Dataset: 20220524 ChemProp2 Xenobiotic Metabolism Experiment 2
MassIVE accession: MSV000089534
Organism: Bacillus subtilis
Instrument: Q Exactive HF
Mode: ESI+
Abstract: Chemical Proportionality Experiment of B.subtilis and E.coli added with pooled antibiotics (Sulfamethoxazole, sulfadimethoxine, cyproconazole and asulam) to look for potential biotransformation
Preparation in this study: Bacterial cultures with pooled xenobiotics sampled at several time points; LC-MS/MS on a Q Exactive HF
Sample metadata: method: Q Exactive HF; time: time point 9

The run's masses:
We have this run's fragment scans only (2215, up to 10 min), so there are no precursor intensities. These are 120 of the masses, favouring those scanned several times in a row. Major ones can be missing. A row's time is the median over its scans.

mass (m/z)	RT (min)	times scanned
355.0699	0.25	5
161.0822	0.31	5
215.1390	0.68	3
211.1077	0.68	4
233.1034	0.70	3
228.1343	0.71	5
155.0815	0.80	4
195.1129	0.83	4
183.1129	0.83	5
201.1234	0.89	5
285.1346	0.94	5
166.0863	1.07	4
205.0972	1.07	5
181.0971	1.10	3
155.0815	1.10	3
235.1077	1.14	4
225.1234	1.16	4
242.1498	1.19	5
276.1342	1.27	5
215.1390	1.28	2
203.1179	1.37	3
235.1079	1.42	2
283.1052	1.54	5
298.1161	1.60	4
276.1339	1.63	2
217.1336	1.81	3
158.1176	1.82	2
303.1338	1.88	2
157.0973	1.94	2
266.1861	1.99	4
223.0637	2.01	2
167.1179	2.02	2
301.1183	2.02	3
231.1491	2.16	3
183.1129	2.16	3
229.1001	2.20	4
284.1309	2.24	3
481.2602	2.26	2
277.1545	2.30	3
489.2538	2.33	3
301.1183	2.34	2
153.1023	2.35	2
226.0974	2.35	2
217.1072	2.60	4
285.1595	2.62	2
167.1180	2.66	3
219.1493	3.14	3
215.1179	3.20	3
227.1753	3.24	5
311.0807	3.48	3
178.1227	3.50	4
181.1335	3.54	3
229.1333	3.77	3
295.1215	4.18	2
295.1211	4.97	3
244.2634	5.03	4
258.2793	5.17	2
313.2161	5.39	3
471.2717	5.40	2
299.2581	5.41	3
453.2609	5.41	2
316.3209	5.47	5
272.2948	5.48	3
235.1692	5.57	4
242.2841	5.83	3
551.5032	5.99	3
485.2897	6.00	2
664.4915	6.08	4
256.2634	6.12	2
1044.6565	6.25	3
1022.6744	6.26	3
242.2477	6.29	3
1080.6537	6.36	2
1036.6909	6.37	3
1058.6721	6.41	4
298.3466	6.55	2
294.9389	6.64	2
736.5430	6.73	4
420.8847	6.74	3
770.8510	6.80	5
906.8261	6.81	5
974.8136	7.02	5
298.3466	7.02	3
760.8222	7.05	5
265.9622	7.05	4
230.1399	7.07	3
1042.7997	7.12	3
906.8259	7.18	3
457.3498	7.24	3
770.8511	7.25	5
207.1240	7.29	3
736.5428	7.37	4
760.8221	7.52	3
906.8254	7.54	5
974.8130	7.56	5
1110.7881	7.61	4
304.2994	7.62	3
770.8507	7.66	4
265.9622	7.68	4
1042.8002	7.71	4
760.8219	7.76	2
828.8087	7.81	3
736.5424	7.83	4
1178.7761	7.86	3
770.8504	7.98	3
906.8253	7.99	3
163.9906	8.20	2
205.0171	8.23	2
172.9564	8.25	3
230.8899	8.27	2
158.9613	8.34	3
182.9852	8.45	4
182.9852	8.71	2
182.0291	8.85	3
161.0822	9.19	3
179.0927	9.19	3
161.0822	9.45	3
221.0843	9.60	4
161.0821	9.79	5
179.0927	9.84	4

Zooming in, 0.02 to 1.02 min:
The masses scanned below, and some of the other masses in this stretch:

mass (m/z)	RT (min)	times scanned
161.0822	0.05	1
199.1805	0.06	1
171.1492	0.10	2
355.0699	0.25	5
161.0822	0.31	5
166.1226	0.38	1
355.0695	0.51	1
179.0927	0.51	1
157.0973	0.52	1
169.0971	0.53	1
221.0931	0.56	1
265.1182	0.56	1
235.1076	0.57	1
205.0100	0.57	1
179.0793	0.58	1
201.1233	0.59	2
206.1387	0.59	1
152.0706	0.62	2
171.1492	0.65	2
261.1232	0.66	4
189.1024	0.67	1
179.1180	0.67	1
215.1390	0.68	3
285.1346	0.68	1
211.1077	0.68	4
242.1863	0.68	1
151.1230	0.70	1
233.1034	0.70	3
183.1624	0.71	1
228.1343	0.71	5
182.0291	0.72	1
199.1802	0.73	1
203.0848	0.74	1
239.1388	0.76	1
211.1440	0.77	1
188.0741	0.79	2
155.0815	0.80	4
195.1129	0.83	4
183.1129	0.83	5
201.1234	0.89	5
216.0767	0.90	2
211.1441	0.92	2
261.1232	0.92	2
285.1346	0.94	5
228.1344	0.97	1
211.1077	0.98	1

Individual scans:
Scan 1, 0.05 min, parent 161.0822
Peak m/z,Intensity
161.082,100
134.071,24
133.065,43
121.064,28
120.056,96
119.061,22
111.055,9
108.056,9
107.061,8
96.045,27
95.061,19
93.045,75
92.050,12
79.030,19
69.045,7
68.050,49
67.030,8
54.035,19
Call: Composition C8H9N4+; not identified further.
Peak formulas, by exact mass:
- 54.035 = C3H4N+
- 67.030 = C3H3N2+ loss of C5H6N2
- 68.050 = C4H6N+ loss of C4H3N3
- 69.045 = C3H5N2+ loss of C5H4N2
- 79.030 = C4H3N2+ loss of C4H6N2
- 92.050 = C6H6N+ loss of C2H3N3
- 93.045 = C5H5N2+ loss of C3H4N2
- 95.061 = C5H7N2+ loss of C3H2N2
- 107.061 = C6H7N2+ loss of C2H2N2
- 108.056 = C5H6N3+ loss of C3H3N
- 119.061 = C7H7N2+ loss of CH2N2
- 120.056 = C6H6N3+ loss of C2H3N
- 121.064 = C6H7N3+•
- 134.071 = C7H8N3+ loss of HCN
- 161.082 = C8H9N4+ precursor

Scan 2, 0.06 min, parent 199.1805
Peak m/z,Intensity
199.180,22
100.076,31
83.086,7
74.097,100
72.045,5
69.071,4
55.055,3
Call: C11H23N2O+; most likely C11H22N2O as [M+H]+. No structure assigned.
Chance of each structure for C11H22N2O [M+H]+:
- 3-cyclohexyl-1,1-diethylurea, CCN(CC)C(=O)NC1CCCCC1, p=20%
- something else, p=80%
Peak formulas, by exact mass:
- 69.071 = C5H9+
- 72.045 = C3H6NO+
- 74.097 = C4H12N+
- 83.086 = C6H11+
- 100.076 = C5H10NO+ loss of C6H13N
- 199.180 = C11H23N2O+ precursor

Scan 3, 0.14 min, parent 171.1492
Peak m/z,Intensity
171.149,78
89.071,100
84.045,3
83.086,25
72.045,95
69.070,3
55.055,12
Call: C9H19N2O+; most likely C9H18N2O as [M+H]+. No structure assigned.
Chance of each structure for C9H18N2O [M+H]+:
- 3-Cyclohexyl-1,1-dimethylurea, CN(C)C(=O)NC1CCCCC1, p=28%
- something else, p=72%
Peak formulas, by exact mass:
- 55.055 = C4H7+
- 72.045 = C3H6NO+ loss of C6H13N
- 83.086 = C6H11+ loss of C3H8N2O
- 89.071 = C3H9N2O+ loss of C6H10
- 171.149 = C9H19N2O+ precursor

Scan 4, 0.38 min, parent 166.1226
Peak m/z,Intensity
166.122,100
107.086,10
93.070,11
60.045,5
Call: Composition C10H16NO+; not identified further.
Peak formulas, by exact mass:
- 60.045 = C2H6NO+
- 93.070 = C7H9+ loss of C3H7NO
- 107.086 = C8H11+ loss of C2H5NO
- 166.122 = C10H16NO+ precursor

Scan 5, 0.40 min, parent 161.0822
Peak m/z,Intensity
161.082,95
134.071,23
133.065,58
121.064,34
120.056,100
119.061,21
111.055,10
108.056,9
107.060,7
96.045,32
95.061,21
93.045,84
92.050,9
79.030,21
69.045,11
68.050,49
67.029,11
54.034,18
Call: Composition C8H9N4+; not identified further.
Peak formulas, by exact mass:
- 54.034 = C3H4N+
- 67.029 = C3H3N2+ loss of C5H6N2
- 68.050 = C4H6N+ loss of C4H3N3
- 69.045 = C3H5N2+ loss of C5H4N2
- 79.030 = C4H3N2+ loss of C4H6N2
- 92.050 = C6H6N+ loss of C2H3N3
- 93.045 = C5H5N2+ loss of C3H4N2
- 95.061 = C5H7N2+ loss of C3H2N2
- 107.060 = C6H7N2+ loss of C2H2N2
- 108.056 = C5H6N3+ loss of C3H3N
- 119.061 = C7H7N2+ loss of CH2N2
- 120.056 = C6H6N3+ loss of C2H3N
- 121.064 = C6H7N3+•
- 161.082 = C8H9N4+ precursor

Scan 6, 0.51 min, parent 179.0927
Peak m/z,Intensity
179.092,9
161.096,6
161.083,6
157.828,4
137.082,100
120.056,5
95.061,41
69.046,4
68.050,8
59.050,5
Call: Composition C8H11N4O+; not identified further.
Peak formulas, by exact mass:
- 59.050 = C3H7O+
- 68.050 = C4H6N+
- 69.046 = C3H5N2+
- 95.061 = C5H7N2+ loss of C3H4N2O
- 120.056 = C6H6N3+ loss of C2H5NO
- 137.082 = C6H9N4+ loss of C2H2O
- 161.083 = C8H9N4+ loss of H2O
- 179.092 = C8H11N4O+ precursor

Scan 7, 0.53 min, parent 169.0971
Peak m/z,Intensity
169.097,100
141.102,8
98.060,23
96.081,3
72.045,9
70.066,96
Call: Composition C8H13N2O2+; not identified further. May be an in-source fragment.
Peak formulas, by exact mass:
- 70.066 = C4H8N+ loss of C4H5NO2
- 72.045 = C3H6NO+ loss of C5H7NO
- 98.060 = C5H8NO+ loss of C3H5NO
- 141.102 = C7H13N2O+ loss of CO
- 169.097 = C8H13N2O2+ precursor

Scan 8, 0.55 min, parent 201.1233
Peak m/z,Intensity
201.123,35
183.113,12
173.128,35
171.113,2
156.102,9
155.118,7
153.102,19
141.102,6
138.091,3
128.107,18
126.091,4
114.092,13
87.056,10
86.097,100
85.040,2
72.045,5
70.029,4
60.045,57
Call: C9H17N2O3+; most likely C9H16N2O3 as [M+H]+. No structure assigned. Class: Carboxylic acids and derivatives.
Peak formulas, by exact mass:
- 60.045 = C2H6NO+
- 72.045 = C3H6NO+
- 86.097 = C5H12N+
- 87.056 = C3H7N2O+
- 114.092 = C6H12NO+ loss of C3H5NO2
- 126.091 = C7H12NO+ loss of C2H5NO2
- 128.107 = C7H14NO+ loss of C2H3NO2
- 141.102 = C7H13N2O+ loss of C2H4O2
- 153.102 = C8H13N2O+ loss of CH4O2
- 155.118 = C8H15N2O+ loss of CH2O2
- 156.102 = C8H14NO2+ loss of CH3NO
- 173.128 = C8H17N2O2+ loss of CO
- 183.113 = C9H15N2O2+ loss of H2O
- 201.123 = C9H17N2O3+ precursor

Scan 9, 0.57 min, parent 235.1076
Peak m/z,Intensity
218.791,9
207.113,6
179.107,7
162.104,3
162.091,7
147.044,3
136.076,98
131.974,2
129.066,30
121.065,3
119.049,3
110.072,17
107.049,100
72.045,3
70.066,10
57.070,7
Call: Composition C12H15N2O3+; not identified further. Class: Carboxylic acids and derivatives.
Peak formulas, by exact mass:
- 57.070 = C4H9+
- 70.066 = C4H8N+
- 107.049 = C7H7O+
- 129.066 = C5H9N2O2+
- 136.076 = C8H10NO+ loss of C4H5NO2
- 162.091 = C10H12NO+ loss of C2H3NO2
- 179.107 = C11H15O2+ loss of CN2O
- 207.113 = C11H15N2O2+ loss of CO

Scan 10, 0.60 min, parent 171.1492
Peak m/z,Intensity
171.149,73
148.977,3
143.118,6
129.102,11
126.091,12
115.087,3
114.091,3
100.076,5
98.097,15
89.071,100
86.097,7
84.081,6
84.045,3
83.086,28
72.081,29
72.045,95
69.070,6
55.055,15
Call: C9H19N2O+; most likely C9H18N2O as [M+H]+. No structure assigned.
Chance of each structure for C9H18N2O [M+H]+:
- 3-Cyclohexyl-1,1-dimethylurea, CN(C)C(=O)NC1CCCCC1, p=17%
- something else, p=83%
Peak formulas, by exact mass:
- 55.055 = C4H7+
- 69.070 = C5H9+
- 72.045 = C3H6NO+ loss of C6H13N
- 72.081 = C4H10N+ loss of C5H9NO
- 83.086 = C6H11+ loss of C3H8N2O
- 84.081 = C5H10N+ loss of C4H9NO
- 86.097 = C5H12N+ loss of C4H7NO
- 89.071 = C3H9N2O+ loss of C6H10
- 98.097 = C6H12N+ loss of C3H7NO
- 100.076 = C5H10NO+ loss of C4H9N
- 126.091 = C7H12NO+ loss of C2H7N
- 129.102 = C6H13N2O+ loss of C3H6
- 143.118 = C7H15N2O+ loss of C2H4
- 171.149 = C9H19N2O+ precursor

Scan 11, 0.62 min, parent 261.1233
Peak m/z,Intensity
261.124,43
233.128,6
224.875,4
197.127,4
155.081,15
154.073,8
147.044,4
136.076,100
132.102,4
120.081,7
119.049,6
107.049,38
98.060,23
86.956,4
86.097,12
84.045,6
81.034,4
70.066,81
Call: [M+H]+ of cyclo(tyrosyl-prolyl) (C14H16N2O3); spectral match. c1cc(O)ccc1CC1N=C(O)C2CCCN2C1=O. (Organic acids and derivatives > Carboxylic acids and derivatives).
Peak formulas, by exact mass:
- 70.066 = C4H8N+ pyrrolinium (proline/pyrrolidine immonium)
- 98.060 = C5H8NO+
- 107.049 = C7H7O+ hydroxybenzyl
- 119.049 = C8H7O+
- 136.076 = C8H10NO+ tyrosine immonium
- 147.044 = C9H7O2+
- 155.081 = C7H11N2O2+
- 233.128 = C13H17N2O2+ loss of CO
- 261.124 = C14H17N2O3+ precursor

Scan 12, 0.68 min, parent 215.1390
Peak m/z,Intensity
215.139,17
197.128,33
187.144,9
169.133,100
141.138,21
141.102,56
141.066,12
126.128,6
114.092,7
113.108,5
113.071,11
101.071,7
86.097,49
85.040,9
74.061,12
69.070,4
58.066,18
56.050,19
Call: C10H19N2O3+; most likely C10H18N2O3 as [M+H]+. No structure assigned.
Chance of each structure for C10H18N2O3 [M+H]+:
- CC(C)CC1NC(=O)C(C(C)O)NC1=O, p=20%
- 3-butan-2-yl-6-(1-hydroxyethyl)piperazine-2,5-dione, CCC(C)C1NC(=O)C(C(C)O)NC1=O (in silico), p=8%
- something else, p=72%
Peak formulas, by exact mass:
- 56.050 = C3H6N+
- 58.066 = C3H8N+
- 69.070 = C5H9+
- 74.061 = C3H8NO+
- 85.040 = C3H5N2O+
- 86.097 = C5H12N+
- 101.071 = C4H9N2O+
- 113.071 = C5H9N2O+
- 113.108 = C6H13N2+
- 114.092 = C6H12NO+
- 126.128 = C8H16N+ loss of C2H3NO3
- 141.066 = C6H9N2O2+ loss of C4H10O
- 141.102 = C7H13N2O+ loss of C3H6O2
- 141.138 = C8H17N2+ loss of C2H2O3
- 169.133 = C9H17N2O+ loss of CH2O2
- 187.144 = C9H19N2O2+ loss of CO
- 197.128 = C10H17N2O2+ loss of H2O
- 215.139 = C10H19N2O3+ precursor

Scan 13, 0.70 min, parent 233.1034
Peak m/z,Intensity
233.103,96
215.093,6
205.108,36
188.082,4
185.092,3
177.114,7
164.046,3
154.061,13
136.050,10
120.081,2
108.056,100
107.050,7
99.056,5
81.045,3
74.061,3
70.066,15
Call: Composition C11H13N4O2+; not identified further.
Peak formulas, by exact mass:
- 70.066 = C4H8N+
- 99.056 = C4H7N2O+
- 107.050 = C7H7O+
- 108.056 = C5H6N3+
- 136.050 = C6H6N3O+ loss of C5H7NO
- 154.061 = C6H8N3O2+ loss of C5H5N
- 205.108 = C10H13N4O+ loss of CO
- 215.093 = C11H11N4O+ loss of H2O
- 233.103 = C11H13N4O2+ precursor

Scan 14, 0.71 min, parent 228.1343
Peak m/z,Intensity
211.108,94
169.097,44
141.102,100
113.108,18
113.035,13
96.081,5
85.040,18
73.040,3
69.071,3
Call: C10H18N3O3+; most likely C10H17N3O3 as [M+H]+. No structure assigned. Class: Carboxylic acids and derivatives.
Chance of each structure for C10H17N3O3 [M+H]+:
- Cordycedipeptide A, CCC(C)C1NC(=O)C(CC(N)=O)NC1=O, p=39%
- CC(C)CC1NC(=O)C(CC(N)=O)NC1=O, p=20%
- something else, p=41%
Peak formulas, by exact mass:
- 85.040 = C3H5N2O+
- 96.081 = C6H10N+
- 113.035 = C4H5N2O2+
- 113.108 = C6H13N2+
- 141.102 = C7H13N2O+ loss of C3H5NO2
- 169.097 = C8H13N2O2+ loss of C2H5NO
- 211.108 = C10H15N2O3+ loss of NH3

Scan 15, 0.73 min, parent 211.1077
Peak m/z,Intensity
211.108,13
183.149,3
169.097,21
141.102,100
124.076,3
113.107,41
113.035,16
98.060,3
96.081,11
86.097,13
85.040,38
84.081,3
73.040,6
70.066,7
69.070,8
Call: Elutes with scan 14, and the two masses fit one molecule, C10H17N3O3, as [M+H]+ there and [M+H-NH3]+ here. So this ion is probably C10H15N2O3+.
Peak formulas, by exact mass:
- 69.070 = C5H9+
- 70.066 = C4H8N+
- 73.040 = C2H5N2O+
- 85.040 = C3H5N2O+
- 86.097 = C5H12N+
- 96.081 = C6H10N+
- 113.035 = C4H5N2O2+ loss of C6H10O
- 113.107 = C6H13N2+ loss of C4H2O3
- 141.102 = C7H13N2O+ loss of C3H2O2
- 169.097 = C8H13N2O2+ loss of C2H2O
- 211.108 = C10H15N2O3+ precursor

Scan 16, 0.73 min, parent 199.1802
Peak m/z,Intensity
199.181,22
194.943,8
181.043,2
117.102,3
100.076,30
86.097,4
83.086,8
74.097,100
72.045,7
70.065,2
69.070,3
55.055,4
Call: C11H23N2O+; most likely C11H22N2O as [M+H]+. No structure assigned. Class: Organic carbonic acids and derivatives.
Chance of each structure for C11H22N2O [M+H]+:
- 3-cyclohexyl-1,1-diethylurea, CCN(CC)C(=O)NC1CCCCC1, p=20%
- something else, p=80%
Peak formulas, by exact mass:
- 72.045 = C3H6NO+
- 74.097 = C4H12N+
- 83.086 = C6H11+
- 86.097 = C5H12N+
- 100.076 = C5H10NO+ loss of C6H13N
- 199.181 = C11H23N2O+ precursor

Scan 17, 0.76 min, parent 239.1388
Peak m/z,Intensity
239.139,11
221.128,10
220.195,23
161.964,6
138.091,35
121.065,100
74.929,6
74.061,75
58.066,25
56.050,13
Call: C12H19N2O3+; most likely C12H18N2O3 as [M+H]+. No structure assigned.
Chance of each structure for C12H18N2O3 [M+H]+:
- CC(O)C(N)C(=O)NCCc1ccc(O)cc1 (in silico), p=21%
- something else, p=79%
Peak formulas, by exact mass:
- 56.050 = C3H6N+
- 58.066 = C3H8N+
- 74.061 = C3H8NO+
- 121.065 = C8H9O+
- 138.091 = C8H12NO+
- 221.128 = C12H17N2O2+ loss of H2O
- 239.139 = C12H19N2O3+ precursor

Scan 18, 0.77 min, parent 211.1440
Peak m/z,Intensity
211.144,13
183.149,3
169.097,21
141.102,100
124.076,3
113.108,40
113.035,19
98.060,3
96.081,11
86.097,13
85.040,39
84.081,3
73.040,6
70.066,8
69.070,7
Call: Composition C11H19N2O2+; not identified further. Class: Carboxylic acids and derivatives.
Peak formulas, by exact mass:
- 69.070 = C5H9+
- 70.066 = C4H8N+
- 73.040 = C2H5N2O+
- 85.040 = C3H5N2O+
- 86.097 = C5H12N+
- 96.081 = C6H10N+
- 113.035 = C4H5N2O2+ loss of C7H14
- 113.108 = C6H13N2+ loss of C5H6O2
- 141.102 = C7H13N2O+ loss of C4H6O
- 169.097 = C8H13N2O2+ loss of C3H6
- 211.144 = C11H19N2O2+ precursor

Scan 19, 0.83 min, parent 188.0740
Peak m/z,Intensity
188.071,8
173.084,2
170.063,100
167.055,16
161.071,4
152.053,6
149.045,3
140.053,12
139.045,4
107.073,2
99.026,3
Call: Composition C8H14NO2S+; not identified further. Class: Azoles.
Peak formulas, by exact mass:
- 140.053 = C7H10NS+ loss of CH4O2
- 152.053 = C8H10NS+ loss of 2 H2O
- 170.063 = C8H12NOS+ loss of H2O

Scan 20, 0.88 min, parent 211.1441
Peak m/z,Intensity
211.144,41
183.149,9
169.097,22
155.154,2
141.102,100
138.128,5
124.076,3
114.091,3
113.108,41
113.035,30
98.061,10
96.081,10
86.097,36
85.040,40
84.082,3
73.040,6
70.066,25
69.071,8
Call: Composition C11H19N2O2+; not identified further. Class: Carboxylic acids and derivatives.
Peak formulas, by exact mass:
- 69.071 = C5H9+
- 70.066 = C4H8N+
- 73.040 = C2H5N2O+
- 85.040 = C3H5N2O+
- 86.097 = C5H12N+
- 96.081 = C6H10N+
- 98.061 = C5H8NO+
- 113.035 = C4H5N2O2+ loss of C7H14
- 113.108 = C6H13N2+ loss of C5H6O2
- 138.128 = C9H16N+ loss of C2H3NO2
- 141.102 = C7H13N2O+ loss of C4H6O
- 169.097 = C8H13N2O2+ loss of C3H6
- 183.149 = C10H19N2O+ loss of CO
- 211.144 = C11H19N2O2+ precursor

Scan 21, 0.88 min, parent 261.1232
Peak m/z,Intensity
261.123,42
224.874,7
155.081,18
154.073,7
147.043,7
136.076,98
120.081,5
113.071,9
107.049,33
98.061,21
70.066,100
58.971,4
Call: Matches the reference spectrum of cyclo(tyrosyl-prolyl). Formula C14H16N2O3, ion [M+H]+, structure C1(=O)C(Cc2ccc(O)cc2)N=C(O)C2CCCN12.
Peak formulas, by exact mass:
- 70.066 = C4H8N+ pyrrolinium (proline/pyrrolidine immonium)
- 98.061 = C5H8NO+
- 107.049 = C7H7O+ hydroxybenzyl
- 113.071 = C5H9N2O+
- 136.076 = C8H10NO+ tyrosine immonium
- 147.043 = C9H7O2+
- 155.081 = C7H11N2O2+
- 261.123 = C14H17N2O3+ precursor

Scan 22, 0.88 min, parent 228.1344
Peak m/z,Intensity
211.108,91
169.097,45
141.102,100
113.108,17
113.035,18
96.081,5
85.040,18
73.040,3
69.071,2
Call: C10H18N3O3+; most likely C10H17N3O3 as [M+H]+. No structure assigned.
Chance of each structure for C10H17N3O3 [M+H]+:
- Cordycedipeptide A, CCC(C)C1NC(=O)C(CC(N)=O)NC1=O, p=39%
- CC(C)CC1NC(=O)C(CC(N)=O)NC1=O, p=20%
- something else, p=41%
Peak formulas, by exact mass:
- 85.040 = C3H5N2O+
- 96.081 = C6H10N+
- 113.035 = C4H5N2O2+
- 113.108 = C6H13N2+
- 141.102 = C7H13N2O+ loss of C3H5NO2
- 169.097 = C8H13N2O2+ loss of C2H5NO
- 211.108 = C10H15N2O3+ loss of NH3

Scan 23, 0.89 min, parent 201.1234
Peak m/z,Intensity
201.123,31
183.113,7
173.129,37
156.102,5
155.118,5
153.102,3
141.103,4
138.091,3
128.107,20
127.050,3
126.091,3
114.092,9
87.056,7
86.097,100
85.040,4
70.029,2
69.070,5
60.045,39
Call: C9H17N2O3+; most likely C9H16N2O3 as [M+H]+. No structure assigned. Class: Carboxylic acids and derivatives.
Peak formulas, by exact mass:
- 60.045 = C2H6NO+
- 69.070 = C5H9+
- 85.040 = C3H5N2O+
- 86.097 = C5H12N+
- 87.056 = C3H7N2O+
- 114.092 = C6H12NO+ loss of C3H5NO2
- 128.107 = C7H14NO+ loss of C2H3NO2
- 141.103 = C7H13N2O+ loss of C2H4O2
- 155.118 = C8H15N2O+ loss of CH2O2
- 156.102 = C8H14NO2+ loss of CH3NO
- 173.129 = C8H17N2O2+ loss of CO
- 183.113 = C9H15N2O2+ loss of H2O
- 201.123 = C9H17N2O3+ precursor

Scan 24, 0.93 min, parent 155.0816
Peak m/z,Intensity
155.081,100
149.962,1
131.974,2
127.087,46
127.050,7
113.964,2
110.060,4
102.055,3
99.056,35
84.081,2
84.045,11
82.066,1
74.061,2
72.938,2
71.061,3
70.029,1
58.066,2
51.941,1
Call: Composition C7H11N2O2+; not identified further.
Peak formulas, by exact mass:
- 71.061 = C3H7N2+ loss of C4H4O2
- 74.061 = C3H8NO+ loss of C4H3NO
- 84.045 = C4H6NO+ loss of C3H5NO
- 99.056 = C4H7N2O+ loss of C3H4O
- 102.055 = C4H8NO2+ loss of C3H3N
- 110.060 = C6H8NO+ loss of CH3NO
- 127.050 = C5H7N2O2+ loss of C2H4
- 127.087 = C6H11N2O+ loss of CO
- 155.081 = C7H11N2O2+ precursor

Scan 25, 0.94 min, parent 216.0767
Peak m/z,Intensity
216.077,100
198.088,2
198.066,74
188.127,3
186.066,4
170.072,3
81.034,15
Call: C11H10N3O2+; most likely C11H9N3O2 as [M+H]+. No structure assigned.
Chance of each structure for C11H9N3O2 [M+H]+:
- Pirquinozol, O=c1[nH]c2ccccc2c2cc(CO)nn12, p=15%
- O=C(Nc1ccccc1O)c1cccnn1 (in silico), p=4%
- N-(3-hydroxy-2-pyridinyl)pyridine-3-carboxamide, O=C(Nc1ncccc1O)c1cccnc1, p=3%
- something else, p=78%
Peak formulas, by exact mass:
- 81.034 = C5H5O+
- 186.066 = C10H8N3O+ loss of CH2O
- 198.066 = C11H8N3O+ loss of H2O
- 216.077 = C11H10N3O2+ precursor

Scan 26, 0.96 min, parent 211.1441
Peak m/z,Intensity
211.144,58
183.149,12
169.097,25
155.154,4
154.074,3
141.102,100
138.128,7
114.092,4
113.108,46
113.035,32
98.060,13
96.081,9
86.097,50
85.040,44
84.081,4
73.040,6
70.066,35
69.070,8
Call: Composition C11H19N2O2+; not identified further. Class: Carboxylic acids and derivatives.
Peak formulas, by exact mass:
- 69.070 = C5H9+
- 70.066 = C4H8N+
- 73.040 = C2H5N2O+
- 84.081 = C5H10N+
- 85.040 = C3H5N2O+
- 86.097 = C5H12N+
- 96.081 = C6H10N+
- 98.060 = C5H8NO+
- 113.035 = C4H5N2O2+ loss of C7H14
- 113.108 = C6H13N2+ loss of C5H6O2
- 138.128 = C9H16N+ loss of C2H3NO2
- 141.102 = C7H13N2O+ loss of C4H6O
- 155.154 = C9H19N2+ loss of C2O2
- 169.097 = C8H13N2O2+ loss of C3H6
- 183.149 = C10H19N2O+ loss of CO
- 211.144 = C11H19N2O2+ precursor

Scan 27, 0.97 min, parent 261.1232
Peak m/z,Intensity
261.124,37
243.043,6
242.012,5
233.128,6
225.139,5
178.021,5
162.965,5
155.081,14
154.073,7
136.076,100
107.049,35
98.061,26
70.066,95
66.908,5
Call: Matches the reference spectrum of cyclo(tyrosyl-prolyl). Formula C14H16N2O3, ion [M+H]+, structure O=C1C(Cc2ccc(O)cc2)N=C(O)C2CCCN12. Class: Organic acids and derivatives > Carboxylic acids and derivatives.
Peak formulas, by exact mass:
- 70.066 = C4H8N+ pyrrolinium (proline/pyrrolidine immonium)
- 98.061 = C5H8NO+
- 107.049 = C7H7O+ hydroxybenzyl
- 136.076 = C8H10NO+ tyrosine immonium
- 155.081 = C7H11N2O2+
- 233.128 = C13H17N2O2+ loss of CO
- 261.124 = C14H17N2O3+ precursor

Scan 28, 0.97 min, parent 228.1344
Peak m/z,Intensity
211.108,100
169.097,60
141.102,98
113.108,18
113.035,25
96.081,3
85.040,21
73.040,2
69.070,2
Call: C10H18N3O3+; most likely C10H17N3O3 as [M+H]+. No structure assigned. Class: Carboxylic acids and derivatives.
Chance of each structure for C10H17N3O3 [M+H]+:
- Cordycedipeptide A, CCC(C)C1NC(=O)C(CC(N)=O)NC1=O, p=39%
- CC(C)CC1NC(=O)C(CC(N)=O)NC1=O, p=20%
- something else, p=41%
Peak formulas, by exact mass:
- 85.040 = C3H5N2O+
- 113.035 = C4H5N2O2+
- 113.108 = C6H13N2+
- 141.102 = C7H13N2O+ loss of C3H5NO2
- 169.097 = C8H13N2O2+ loss of C2H5NO
- 211.108 = C10H15N2O3+ loss of NH3

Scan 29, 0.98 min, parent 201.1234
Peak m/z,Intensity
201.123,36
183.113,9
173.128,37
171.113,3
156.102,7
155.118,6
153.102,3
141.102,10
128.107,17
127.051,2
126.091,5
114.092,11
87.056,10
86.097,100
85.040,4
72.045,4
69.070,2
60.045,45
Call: C9H17N2O3+; most likely C9H16N2O3 as [M+H]+. No structure assigned.
Peak formulas, by exact mass:
- 60.045 = C2H6NO+
- 86.097 = C5H12N+
- 87.056 = C3H7N2O+
- 114.092 = C6H12NO+ loss of C3H5NO2
- 126.091 = C7H12NO+ loss of C2H5NO2
- 128.107 = C7H14NO+ loss of C2H3NO2
- 141.102 = C7H13N2O+ loss of C2H4O2
- 155.118 = C8H15N2O+ loss of CH2O2
- 156.102 = C8H14NO2+ loss of CH3NO
- 173.128 = C8H17N2O2+ loss of CO
- 183.113 = C9H15N2O2+ loss of H2O
- 201.123 = C9H17N2O3+ precursor

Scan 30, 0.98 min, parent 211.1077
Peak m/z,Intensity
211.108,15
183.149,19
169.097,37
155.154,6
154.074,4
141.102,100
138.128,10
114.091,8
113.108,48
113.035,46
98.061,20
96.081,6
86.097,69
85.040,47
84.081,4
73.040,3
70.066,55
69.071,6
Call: Comes out with scan 28, and together they fit one molecule, C10H17N3O3, as [M+H]+ there and [M+H-NH3]+ here. That would make the ion C10H15N2O3+.
Peak formulas, by exact mass:
- 69.071 = C5H9+
- 70.066 = C4H8N+
- 84.081 = C5H10N+
- 85.040 = C3H5N2O+
- 86.097 = C5H12N+
- 96.081 = C6H10N+
- 98.061 = C5H8NO+
- 113.035 = C4H5N2O2+ loss of C6H10O
- 113.108 = C6H13N2+ loss of C4H2O3
- 114.091 = C6H12NO+ loss of C4H3NO2
- 141.102 = C7H13N2O+ loss of C3H2O2
- 169.097 = C8H13N2O2+ loss of C2H2O
- 211.108 = C10H15N2O3+ precursor

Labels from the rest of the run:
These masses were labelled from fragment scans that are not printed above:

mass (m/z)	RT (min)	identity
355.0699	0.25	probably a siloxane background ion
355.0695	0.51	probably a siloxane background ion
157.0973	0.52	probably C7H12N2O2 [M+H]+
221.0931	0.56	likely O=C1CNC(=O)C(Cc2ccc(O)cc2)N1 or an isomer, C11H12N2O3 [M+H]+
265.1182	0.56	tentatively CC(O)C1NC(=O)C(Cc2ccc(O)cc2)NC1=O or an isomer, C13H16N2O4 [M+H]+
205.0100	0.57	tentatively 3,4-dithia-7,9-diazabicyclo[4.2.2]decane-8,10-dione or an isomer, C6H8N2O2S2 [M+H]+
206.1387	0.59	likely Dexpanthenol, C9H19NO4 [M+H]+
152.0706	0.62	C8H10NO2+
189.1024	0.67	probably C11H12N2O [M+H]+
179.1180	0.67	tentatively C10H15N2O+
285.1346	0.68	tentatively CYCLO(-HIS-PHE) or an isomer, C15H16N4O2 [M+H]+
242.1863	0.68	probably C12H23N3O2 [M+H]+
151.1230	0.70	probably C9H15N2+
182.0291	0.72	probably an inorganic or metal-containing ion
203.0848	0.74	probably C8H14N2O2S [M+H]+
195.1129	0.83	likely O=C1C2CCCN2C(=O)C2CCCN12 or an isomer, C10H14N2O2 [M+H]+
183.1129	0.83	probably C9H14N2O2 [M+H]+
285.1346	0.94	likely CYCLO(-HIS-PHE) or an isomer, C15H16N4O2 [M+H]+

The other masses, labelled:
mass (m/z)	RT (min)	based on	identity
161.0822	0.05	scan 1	C8H9N4+
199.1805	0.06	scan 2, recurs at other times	probably C11H22N2O [M+H]+ (perhaps background, or a peak's tail)
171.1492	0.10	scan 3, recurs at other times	probably C9H18N2O [M+H]+ (perhaps background, or a peak's tail)
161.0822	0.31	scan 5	C8H9N4+
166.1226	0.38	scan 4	C10H16NO+
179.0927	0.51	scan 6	C8H11N4O+
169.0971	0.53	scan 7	C8H13N2O2+
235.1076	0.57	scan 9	C12H15N2O3+
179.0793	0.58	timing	probably [M+Na]+ of the molecule that gives 157.0973 (C7H12N2O2)
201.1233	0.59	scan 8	probably C9H16N2O3 [M+H]+
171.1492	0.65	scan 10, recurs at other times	probably C9H18N2O [M+H]+ (perhaps background, or a peak's tail)
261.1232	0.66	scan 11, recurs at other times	putatively cyclo(tyrosyl-prolyl), C14H16N2O3 [M+H]+ (perhaps background, or a peak's tail)
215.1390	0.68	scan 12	probably C10H18N2O3 [M+H]+
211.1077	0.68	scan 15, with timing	probably [M+H-NH3]+ of the molecule that gives 228.1343 (C10H17N3O3)
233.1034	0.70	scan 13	C11H13N4O2+
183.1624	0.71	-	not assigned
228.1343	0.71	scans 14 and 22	probably C10H17N3O3 [M+H]+
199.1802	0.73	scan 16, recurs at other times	probably C11H22N2O [M+H]+ (perhaps background, or a peak's tail)
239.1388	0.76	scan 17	probably C12H18N2O3 [M+H]+
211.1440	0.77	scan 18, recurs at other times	C11H19N2O2+ (perhaps background, or a peak's tail)
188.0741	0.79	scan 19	C8H14NO2S+
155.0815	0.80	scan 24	C7H11N2O2+
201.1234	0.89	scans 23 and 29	probably C9H16N2O3 [M+H]+
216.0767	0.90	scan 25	probably C11H9N3O2 [M+H]+
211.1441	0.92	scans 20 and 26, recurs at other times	C11H19N2O2+ (perhaps background, or a peak's tail)
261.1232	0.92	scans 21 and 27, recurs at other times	putatively cyclo(tyrosyl-prolyl), C14H16N2O3 [M+H]+ (perhaps background, or a peak's tail)
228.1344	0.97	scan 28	probably C10H17N3O3 [M+H]+
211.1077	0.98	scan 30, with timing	probably [M+H-NH3]+ of the molecule that gives 228.1344 (C10H17N3O3)

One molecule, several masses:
- At 0.52 min, 2 masses probably come from one molecule, C7H12N2O2: 157.0973 [M+H]+ and 179.0793 [M+Na]+.
- At 0.71 min, 2 masses probably come from one molecule, C10H17N3O3: 228.1343 [M+H]+ and 211.1077 [M+H-NH3]+.
- At 0.97 min, 2 masses probably come from one molecule, C10H17N3O3: 228.1344 [M+H]+ and 211.1077 [M+H-NH3]+.